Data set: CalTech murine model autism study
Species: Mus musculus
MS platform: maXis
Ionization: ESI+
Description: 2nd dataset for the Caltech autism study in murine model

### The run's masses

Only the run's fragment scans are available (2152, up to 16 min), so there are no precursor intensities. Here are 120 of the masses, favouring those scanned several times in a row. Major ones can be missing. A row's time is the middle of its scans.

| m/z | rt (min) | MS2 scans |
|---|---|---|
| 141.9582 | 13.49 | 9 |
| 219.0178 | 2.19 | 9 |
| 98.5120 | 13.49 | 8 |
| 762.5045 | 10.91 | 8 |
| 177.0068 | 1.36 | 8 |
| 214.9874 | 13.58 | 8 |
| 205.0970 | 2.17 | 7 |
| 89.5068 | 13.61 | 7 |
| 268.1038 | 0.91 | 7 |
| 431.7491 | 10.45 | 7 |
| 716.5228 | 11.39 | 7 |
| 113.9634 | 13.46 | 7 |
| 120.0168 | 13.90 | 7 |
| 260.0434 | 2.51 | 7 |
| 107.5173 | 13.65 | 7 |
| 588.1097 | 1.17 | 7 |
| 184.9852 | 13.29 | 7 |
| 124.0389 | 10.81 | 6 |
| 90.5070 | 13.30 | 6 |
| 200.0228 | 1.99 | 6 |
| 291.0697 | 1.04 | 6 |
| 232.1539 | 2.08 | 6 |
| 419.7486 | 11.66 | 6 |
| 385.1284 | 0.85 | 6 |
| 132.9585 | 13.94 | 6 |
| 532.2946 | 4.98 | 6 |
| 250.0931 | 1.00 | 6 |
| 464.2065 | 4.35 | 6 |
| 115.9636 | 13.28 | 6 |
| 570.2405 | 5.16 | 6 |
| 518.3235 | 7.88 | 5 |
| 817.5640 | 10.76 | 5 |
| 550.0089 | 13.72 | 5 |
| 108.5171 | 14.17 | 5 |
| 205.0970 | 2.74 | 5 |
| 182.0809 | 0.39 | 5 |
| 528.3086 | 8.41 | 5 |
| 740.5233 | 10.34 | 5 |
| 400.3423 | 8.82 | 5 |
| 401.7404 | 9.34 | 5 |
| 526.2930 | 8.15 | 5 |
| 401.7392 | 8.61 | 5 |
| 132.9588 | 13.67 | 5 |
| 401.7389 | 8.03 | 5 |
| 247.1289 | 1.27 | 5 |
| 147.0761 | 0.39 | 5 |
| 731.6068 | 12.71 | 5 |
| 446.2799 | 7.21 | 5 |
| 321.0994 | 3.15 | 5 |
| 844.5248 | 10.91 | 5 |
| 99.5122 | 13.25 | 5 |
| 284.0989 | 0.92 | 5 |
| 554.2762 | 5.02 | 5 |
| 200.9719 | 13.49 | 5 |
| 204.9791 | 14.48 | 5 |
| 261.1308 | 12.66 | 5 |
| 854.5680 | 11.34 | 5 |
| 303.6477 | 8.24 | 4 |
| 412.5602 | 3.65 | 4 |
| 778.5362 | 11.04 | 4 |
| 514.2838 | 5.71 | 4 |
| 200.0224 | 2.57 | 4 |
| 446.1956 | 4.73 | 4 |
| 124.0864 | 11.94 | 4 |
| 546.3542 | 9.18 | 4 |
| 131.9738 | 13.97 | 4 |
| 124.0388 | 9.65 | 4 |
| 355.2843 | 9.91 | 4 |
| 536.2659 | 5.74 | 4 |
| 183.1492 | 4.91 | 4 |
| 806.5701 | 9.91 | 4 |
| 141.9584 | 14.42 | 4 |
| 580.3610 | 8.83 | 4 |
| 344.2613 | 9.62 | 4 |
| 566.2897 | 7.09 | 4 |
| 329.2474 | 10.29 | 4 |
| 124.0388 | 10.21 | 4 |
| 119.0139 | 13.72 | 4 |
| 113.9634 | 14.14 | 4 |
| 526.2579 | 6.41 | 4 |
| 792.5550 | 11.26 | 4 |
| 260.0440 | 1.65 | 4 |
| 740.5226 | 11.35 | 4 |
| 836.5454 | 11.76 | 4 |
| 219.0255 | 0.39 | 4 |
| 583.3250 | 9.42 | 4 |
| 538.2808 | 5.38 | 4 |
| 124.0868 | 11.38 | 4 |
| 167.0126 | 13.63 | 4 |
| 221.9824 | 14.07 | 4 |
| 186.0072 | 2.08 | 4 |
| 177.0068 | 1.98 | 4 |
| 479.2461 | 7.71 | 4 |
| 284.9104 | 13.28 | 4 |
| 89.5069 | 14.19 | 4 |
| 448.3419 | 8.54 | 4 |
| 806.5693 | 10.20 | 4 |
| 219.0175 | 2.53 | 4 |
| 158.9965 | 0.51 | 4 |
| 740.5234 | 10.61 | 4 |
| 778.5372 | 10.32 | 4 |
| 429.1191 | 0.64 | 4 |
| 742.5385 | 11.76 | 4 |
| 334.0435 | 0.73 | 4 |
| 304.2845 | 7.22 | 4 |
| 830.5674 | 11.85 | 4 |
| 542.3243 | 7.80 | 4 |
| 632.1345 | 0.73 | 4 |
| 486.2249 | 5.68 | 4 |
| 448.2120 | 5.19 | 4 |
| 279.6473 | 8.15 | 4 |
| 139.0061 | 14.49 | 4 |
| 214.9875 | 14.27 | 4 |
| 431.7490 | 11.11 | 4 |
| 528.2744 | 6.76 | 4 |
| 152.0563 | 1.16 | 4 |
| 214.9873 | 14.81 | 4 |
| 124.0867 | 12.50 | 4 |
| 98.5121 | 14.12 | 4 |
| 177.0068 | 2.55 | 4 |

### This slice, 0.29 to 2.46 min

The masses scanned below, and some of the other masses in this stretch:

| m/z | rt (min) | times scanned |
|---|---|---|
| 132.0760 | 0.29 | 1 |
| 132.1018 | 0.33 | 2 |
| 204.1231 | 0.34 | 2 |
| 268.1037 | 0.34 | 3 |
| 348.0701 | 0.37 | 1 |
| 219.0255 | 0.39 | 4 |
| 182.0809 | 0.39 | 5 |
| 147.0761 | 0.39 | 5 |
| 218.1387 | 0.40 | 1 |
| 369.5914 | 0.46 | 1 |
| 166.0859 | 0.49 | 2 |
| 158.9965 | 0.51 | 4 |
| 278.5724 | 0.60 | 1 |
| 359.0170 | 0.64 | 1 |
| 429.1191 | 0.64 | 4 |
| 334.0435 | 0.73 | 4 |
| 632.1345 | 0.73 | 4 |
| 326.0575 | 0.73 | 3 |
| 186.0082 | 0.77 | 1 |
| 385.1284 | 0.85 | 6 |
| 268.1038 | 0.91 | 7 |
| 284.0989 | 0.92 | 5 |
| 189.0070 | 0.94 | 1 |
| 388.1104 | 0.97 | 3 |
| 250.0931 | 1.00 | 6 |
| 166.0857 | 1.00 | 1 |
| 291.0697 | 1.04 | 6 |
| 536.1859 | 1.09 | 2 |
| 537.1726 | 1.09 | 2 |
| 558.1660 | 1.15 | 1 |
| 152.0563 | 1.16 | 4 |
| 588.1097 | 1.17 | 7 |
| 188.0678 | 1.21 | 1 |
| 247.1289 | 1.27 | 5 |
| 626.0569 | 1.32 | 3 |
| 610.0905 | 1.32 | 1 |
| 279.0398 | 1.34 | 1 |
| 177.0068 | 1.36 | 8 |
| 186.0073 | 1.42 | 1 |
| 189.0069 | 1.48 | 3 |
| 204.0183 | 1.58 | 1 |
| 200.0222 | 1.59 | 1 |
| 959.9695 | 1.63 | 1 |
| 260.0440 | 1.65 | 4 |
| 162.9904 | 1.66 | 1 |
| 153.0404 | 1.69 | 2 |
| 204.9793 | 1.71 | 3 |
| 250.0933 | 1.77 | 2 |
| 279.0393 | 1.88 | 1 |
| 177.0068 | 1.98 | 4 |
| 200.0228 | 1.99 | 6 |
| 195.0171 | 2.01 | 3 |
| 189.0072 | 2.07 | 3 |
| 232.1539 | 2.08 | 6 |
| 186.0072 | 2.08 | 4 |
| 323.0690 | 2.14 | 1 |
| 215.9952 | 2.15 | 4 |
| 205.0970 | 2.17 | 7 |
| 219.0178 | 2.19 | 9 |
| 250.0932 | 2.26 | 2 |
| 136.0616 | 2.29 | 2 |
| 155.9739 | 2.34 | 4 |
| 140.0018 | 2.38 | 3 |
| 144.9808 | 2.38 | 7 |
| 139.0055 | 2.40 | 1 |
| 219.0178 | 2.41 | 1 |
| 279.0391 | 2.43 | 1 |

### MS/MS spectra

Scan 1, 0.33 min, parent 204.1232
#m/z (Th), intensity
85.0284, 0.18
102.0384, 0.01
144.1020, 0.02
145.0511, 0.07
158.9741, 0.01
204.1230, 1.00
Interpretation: Composition C9H18NO4+; not identified further.
Peaks:
- 204.1230 precursor
- 144.1020 C7H14NO2+ (loss of C2H4O2)
- 85.0284 C4H5O2+

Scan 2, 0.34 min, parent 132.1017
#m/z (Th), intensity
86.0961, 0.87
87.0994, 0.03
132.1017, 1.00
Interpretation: C6H14NO2+; most likely C6H13NO2 as [M+H]+. No structure assigned.
Chance of each structure for C6H13NO2 [M+H]+:
- 2-(propylamino)propanoic acid, CCCNC(C)C(=O)O 8%
- Leucine, CC(C)CC(N)C(=O)O 8%
- something else 84%
Peaks:
- 132.1017 precursor
- 86.0961 C5H12N+ (loss of CH2O2)

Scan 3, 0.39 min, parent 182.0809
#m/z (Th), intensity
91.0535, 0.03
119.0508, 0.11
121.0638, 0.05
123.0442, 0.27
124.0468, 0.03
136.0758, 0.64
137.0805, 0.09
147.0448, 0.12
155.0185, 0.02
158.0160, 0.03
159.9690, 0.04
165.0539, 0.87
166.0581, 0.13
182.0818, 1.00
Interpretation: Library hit: Tyrosine; C9H11NO3; [M+H]+; NC(Cc1ccc(O)cc1)C(=O)O.
Peaks:
- 182.0818 precursor
- 165.0539 C9H9O3+ (loss of NH3)
- 147.0448 C9H7O2+ (loss of H2O + NH3)
- 136.0758 C8H10NO+ (loss of CH2O2)
- 123.0442 C7H7O2+ (loss of C2H5NO)
- 91.0535 C7H7+ (loss of C2H5NO3)

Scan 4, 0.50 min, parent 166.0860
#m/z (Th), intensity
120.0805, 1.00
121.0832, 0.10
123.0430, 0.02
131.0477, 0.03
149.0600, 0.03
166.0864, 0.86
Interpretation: Best structure, with high confidence: Phenylalanine, NC(Cc1ccccc1)C(=O)O (C9H11NO2, [M+H]+).
Chance of each structure for C9H11NO2 [M+H]+:
- Phenylalanine, NC(Cc1ccccc1)C(=O)O 93%
- something else 7%
Peaks:
- 166.0864 precursor
- 120.0805 C8H10N+ phenylalanine immonium

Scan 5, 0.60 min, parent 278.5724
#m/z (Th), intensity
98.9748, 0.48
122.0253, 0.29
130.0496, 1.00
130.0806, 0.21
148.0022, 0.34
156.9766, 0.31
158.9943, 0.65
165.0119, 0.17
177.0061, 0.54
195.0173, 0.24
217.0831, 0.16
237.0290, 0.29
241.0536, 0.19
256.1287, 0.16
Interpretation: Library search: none. No confident formula.

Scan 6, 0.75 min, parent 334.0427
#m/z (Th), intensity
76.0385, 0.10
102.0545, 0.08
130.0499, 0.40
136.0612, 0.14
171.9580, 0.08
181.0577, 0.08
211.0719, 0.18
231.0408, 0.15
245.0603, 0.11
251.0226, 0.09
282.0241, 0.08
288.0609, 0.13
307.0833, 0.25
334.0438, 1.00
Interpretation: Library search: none. No confident formula.

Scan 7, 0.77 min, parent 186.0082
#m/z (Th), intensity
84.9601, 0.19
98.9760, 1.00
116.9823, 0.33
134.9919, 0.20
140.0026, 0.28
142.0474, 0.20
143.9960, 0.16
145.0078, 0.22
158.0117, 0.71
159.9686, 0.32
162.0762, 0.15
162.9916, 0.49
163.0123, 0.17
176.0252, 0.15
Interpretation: Likely calcium adduct ion: CaC6H7N2ONa+.

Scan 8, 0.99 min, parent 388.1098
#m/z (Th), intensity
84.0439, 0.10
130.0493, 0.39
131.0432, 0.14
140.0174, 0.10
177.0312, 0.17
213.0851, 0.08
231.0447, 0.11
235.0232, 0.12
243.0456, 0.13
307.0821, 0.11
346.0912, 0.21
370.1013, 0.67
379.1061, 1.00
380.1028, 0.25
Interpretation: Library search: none. No confident formula.

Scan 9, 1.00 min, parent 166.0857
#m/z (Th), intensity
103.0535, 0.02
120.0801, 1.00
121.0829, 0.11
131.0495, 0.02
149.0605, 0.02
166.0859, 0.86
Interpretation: Level 2: Phenylalanine | C9H11NO2 | [M+H]+ | NC(Cc1ccccc1)C(=O)O.
Peaks:
- 166.0859 precursor
- 149.0605 C9H9O2+ (loss of NH3)
- 131.0495 C9H7O+ (loss of H2O + NH3)
- 120.0801 C8H10N+ (loss of CH2O2)
- 103.0535 C8H7+ (loss of CH5NO2)

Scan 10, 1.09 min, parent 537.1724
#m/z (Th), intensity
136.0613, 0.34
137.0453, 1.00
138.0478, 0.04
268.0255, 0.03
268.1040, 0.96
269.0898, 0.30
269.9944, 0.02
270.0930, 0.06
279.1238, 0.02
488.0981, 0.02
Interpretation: Composition C20H25N8O10+; not identified further. Class: Purine nucleosides.
Peaks:
- 269.0898 C11H9N8O+
- 137.0453 C5H5N4O+
- 136.0613 C5H6N5+

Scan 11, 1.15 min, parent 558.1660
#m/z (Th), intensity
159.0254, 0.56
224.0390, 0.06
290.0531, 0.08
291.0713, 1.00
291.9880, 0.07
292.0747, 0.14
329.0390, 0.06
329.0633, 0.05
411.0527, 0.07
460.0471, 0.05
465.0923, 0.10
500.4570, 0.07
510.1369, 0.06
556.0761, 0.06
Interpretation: Ion formula probably C20H32NO17+.
Peaks:
- 411.0527 C17H15O12+
- 291.0713 C11H15O9+
- 224.0390 C6H10NO8+

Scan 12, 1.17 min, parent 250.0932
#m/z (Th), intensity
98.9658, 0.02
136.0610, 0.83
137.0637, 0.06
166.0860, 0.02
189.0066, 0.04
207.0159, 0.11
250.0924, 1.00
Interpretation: Ion formula probably C10H12N5O3+. A better scan would help confirm this.
Peaks:
- 250.0924 precursor
- 136.0610 C5H6N5+

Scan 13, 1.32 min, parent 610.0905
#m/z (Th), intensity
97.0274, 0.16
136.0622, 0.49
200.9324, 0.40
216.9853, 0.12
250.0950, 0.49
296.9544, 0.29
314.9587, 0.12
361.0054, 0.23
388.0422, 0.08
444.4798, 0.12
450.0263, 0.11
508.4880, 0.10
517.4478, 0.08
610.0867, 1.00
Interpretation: Ion formula probably C17H27N5NaO14P2+. A better scan would help confirm this.
Chance of each structure for C17H27N5O14P2 [M+Na]+:
- Nc1ncnc2c1ncn2C1OC(COP(=O)(O)CP(=O)(O)OC2OC(CO)C(O)C(O)C2O)C(O)C1O 16%
- Nc1ncnc2c1ncn2C1OC(COP(=O)(O)OP(=O)(O)OC2CC(CO)C(O)C(O)C2O)C(O)C1O 4%
- CC1CC(OP(=O)(O)OP(=O)(O)OCC2OC(n3cnc4c(=O)[nH]c(N)nc43)C(O)C2O)C(O)C(O)C1O 4%
- something else 76%
Peaks:
- 610.0867 precursor
- 97.0274 C5H5O2+

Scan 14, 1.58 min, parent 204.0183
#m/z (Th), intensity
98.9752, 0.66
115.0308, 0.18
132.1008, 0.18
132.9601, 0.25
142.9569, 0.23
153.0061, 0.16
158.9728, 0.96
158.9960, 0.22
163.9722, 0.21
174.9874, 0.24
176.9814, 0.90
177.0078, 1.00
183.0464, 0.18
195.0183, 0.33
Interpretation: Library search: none. No confident formula. Losses from the precursor: HCN to 177.0078, CH3NO to 158.9960.

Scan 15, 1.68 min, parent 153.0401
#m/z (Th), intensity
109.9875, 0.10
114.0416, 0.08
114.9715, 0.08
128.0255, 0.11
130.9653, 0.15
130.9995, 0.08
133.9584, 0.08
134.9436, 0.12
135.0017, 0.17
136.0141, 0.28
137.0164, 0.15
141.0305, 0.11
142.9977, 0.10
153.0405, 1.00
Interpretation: C5H5N4O2+; most likely C5H4N4O2 as [M+H]+. No structure assigned.

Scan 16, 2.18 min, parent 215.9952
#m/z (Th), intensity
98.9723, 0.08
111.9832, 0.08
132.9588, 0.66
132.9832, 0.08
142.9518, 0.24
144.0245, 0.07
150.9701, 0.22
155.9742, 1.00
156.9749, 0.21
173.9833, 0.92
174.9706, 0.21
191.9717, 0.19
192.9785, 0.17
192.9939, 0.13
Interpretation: Likely inorganic or metal-containing ion.

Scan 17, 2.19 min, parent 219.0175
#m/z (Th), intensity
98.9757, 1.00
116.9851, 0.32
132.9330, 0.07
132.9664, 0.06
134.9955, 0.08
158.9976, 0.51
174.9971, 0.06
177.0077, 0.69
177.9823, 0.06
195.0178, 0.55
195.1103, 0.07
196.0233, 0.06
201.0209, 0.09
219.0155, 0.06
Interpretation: Likely metal adduct ion.

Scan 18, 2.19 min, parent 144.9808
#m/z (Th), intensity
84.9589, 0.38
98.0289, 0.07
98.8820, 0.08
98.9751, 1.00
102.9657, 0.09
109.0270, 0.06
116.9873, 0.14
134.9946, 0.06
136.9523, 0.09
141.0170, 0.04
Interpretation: Likely inorganic or metal-containing ion.

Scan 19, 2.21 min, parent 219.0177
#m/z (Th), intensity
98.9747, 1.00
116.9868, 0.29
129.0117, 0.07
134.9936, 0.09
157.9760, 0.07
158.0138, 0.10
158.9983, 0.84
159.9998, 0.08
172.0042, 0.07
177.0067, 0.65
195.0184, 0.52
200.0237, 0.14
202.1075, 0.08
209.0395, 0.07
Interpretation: Likely metal adduct ion.

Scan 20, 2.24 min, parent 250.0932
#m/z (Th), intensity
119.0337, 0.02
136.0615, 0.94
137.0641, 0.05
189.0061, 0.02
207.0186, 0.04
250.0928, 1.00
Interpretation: C10H12N5O3+; most likely C10H11N5O3 as [M+H]+. No structure assigned. A better scan would help confirm this.
Peaks:
- 250.0928 precursor
- 136.0615 C5H6N5+

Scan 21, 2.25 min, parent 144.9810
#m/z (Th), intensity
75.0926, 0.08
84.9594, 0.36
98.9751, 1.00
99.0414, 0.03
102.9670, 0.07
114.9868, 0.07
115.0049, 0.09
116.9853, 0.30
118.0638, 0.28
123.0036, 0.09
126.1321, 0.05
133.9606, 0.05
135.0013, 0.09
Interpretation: Likely inorganic or metal-containing ion.

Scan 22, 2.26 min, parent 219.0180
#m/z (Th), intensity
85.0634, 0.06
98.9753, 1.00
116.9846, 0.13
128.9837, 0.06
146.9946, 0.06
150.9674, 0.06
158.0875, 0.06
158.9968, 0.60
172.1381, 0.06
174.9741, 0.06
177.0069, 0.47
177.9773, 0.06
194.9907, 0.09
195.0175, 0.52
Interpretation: Likely metal adduct ion.

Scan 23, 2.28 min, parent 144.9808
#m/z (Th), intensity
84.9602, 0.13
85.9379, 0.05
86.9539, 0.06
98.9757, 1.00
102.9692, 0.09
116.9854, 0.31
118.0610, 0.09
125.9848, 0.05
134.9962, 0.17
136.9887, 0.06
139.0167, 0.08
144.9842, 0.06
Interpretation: Likely inorganic or metal-containing ion.

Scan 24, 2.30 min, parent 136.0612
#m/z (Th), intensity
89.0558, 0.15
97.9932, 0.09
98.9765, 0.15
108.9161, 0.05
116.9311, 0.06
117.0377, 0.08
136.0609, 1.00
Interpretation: Ion formula probably C5H6N5+. Possibly formed in the source.

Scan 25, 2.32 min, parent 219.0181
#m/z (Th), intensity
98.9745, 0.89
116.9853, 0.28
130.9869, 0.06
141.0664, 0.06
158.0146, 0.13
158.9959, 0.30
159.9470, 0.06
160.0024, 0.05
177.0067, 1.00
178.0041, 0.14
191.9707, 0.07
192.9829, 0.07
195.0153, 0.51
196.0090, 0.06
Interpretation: Likely metal adduct ion.

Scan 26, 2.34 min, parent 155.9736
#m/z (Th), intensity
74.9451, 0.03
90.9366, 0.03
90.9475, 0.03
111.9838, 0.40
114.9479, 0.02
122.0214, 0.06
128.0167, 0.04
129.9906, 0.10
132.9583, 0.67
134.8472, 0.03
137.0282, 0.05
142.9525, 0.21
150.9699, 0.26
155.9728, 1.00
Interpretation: Likely inorganic or metal-containing ion.

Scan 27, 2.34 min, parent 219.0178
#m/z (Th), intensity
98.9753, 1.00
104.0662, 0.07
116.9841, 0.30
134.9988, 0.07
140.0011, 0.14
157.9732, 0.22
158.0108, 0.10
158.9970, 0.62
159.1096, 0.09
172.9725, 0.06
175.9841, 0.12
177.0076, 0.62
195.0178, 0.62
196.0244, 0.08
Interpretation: Likely metal adduct ion.

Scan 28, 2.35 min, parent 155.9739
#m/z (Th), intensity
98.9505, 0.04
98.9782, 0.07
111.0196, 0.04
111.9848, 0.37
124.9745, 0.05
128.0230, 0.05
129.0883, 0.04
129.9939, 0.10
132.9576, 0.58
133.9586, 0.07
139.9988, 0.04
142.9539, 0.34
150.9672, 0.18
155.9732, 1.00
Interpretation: Likely inorganic or metal-containing ion.

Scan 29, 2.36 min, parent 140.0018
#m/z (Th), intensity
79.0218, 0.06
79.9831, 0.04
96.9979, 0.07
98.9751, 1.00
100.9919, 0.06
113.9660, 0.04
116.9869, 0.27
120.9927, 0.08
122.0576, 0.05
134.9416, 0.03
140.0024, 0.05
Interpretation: Likely inorganic or metal-containing ion.

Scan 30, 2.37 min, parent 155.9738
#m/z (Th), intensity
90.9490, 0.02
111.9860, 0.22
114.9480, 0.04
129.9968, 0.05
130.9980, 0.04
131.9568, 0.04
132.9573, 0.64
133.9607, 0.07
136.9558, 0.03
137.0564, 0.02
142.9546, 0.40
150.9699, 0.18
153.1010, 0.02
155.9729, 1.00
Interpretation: Likely inorganic or metal-containing ion.

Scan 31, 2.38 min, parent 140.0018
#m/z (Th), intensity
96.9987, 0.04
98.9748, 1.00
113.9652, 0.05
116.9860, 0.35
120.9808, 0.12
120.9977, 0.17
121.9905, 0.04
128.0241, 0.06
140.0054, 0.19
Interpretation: Likely inorganic or metal-containing ion.

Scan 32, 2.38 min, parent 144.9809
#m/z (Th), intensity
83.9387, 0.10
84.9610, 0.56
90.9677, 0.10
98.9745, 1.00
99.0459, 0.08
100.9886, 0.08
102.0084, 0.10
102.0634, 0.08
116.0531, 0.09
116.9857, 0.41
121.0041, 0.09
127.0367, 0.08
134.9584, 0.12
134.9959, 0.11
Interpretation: Likely inorganic or metal-containing ion.

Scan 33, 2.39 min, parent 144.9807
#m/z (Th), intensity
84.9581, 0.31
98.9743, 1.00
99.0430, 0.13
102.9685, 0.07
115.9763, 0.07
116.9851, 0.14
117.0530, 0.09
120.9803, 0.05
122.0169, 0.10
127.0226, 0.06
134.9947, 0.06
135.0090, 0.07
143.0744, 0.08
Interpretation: Likely inorganic or metal-containing ion.

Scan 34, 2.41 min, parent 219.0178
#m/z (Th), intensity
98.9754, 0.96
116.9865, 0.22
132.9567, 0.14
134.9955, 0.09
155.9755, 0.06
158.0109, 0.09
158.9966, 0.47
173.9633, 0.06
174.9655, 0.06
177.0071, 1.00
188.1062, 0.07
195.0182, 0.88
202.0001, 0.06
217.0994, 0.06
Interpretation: Likely metal adduct ion.

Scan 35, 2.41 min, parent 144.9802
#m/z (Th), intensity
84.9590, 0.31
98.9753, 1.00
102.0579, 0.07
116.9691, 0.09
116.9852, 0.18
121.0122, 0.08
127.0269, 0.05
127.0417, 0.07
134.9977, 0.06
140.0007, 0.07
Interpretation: Likely inorganic or metal-containing ion.

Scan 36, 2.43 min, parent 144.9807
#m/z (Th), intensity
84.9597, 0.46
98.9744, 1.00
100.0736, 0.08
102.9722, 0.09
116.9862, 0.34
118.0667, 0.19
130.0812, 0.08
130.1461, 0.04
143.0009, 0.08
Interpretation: Likely inorganic or metal-containing ion.

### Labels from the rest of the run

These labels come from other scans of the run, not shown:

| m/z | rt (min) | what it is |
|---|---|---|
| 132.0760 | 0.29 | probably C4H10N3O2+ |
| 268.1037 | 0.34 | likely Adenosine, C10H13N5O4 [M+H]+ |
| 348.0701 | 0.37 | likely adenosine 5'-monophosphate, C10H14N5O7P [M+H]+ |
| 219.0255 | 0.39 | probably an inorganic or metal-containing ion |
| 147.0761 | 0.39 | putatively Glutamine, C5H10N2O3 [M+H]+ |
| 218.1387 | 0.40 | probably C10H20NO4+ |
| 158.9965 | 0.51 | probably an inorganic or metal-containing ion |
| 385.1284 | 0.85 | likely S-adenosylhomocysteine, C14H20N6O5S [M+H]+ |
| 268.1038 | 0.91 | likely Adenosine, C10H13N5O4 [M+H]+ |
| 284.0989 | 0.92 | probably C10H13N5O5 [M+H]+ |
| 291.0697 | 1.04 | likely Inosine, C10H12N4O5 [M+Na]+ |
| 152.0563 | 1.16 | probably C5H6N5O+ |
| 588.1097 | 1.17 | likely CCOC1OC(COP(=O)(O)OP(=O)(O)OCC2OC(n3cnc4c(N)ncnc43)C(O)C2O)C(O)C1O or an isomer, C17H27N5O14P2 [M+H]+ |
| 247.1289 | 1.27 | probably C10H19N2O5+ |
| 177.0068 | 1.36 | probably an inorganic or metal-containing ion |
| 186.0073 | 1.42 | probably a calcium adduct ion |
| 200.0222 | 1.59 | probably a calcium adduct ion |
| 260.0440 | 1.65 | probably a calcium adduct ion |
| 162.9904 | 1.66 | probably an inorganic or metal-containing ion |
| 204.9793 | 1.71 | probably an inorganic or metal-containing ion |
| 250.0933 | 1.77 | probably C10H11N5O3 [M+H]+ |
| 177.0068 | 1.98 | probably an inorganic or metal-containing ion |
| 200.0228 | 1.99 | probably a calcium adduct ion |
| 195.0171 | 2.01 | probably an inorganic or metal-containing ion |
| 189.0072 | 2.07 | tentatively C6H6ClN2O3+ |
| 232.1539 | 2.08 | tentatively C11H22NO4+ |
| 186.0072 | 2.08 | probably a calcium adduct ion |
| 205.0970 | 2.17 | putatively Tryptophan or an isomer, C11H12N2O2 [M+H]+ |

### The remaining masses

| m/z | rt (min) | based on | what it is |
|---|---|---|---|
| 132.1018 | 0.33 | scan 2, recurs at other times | probably C6H13NO2 [M+H]+ (perhaps background, or a peak's tail) |
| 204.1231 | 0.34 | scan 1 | C9H18NO4+ |
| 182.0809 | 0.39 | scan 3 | putatively Tyrosine, C9H11NO3 [M+H]+ |
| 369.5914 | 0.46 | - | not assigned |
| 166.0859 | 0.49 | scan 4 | Phenylalanine, C9H11NO2 [M+H]+ |
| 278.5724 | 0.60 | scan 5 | not assigned |
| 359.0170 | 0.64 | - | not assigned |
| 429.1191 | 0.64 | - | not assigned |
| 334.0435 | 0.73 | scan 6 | not assigned |
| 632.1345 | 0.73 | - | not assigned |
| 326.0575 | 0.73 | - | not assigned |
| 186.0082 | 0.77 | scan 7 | probably a calcium adduct ion |
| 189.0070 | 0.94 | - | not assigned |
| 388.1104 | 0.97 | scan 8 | not assigned |
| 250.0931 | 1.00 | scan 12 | tentatively C10H12N5O3+ |
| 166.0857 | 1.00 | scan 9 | putatively Phenylalanine, C9H11NO2 [M+H]+ |
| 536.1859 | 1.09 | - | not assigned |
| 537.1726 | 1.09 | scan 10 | C20H25N8O10+ |
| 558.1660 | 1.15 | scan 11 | tentatively C20H32NO17+ |
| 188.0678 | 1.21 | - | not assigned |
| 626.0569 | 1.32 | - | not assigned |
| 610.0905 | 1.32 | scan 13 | tentatively C17H27N5NaO14P2+ |
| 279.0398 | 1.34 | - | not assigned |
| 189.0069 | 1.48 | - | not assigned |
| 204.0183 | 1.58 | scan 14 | not assigned |
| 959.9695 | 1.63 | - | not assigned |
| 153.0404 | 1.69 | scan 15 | probably C5H4N4O2 [M+H]+ |
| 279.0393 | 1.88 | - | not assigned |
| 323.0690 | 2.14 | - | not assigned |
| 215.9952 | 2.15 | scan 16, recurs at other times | probably an inorganic or metal-containing ion (perhaps background, or a peak's tail) |
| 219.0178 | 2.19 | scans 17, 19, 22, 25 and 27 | probably a metal adduct ion |
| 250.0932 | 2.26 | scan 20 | probably C10H11N5O3 [M+H]+ |
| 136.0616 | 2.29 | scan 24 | tentatively C5H6N5+ |
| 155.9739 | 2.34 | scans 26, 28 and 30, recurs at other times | probably an inorganic or metal-containing ion (perhaps background, or a peak's tail) |
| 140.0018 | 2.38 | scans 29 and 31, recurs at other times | probably an inorganic or metal-containing ion (perhaps background, or a peak's tail) |
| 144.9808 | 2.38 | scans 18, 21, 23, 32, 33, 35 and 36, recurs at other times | probably an inorganic or metal-containing ion (perhaps background, or a peak's tail) |
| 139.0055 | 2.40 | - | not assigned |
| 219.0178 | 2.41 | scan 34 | probably a metal adduct ion |
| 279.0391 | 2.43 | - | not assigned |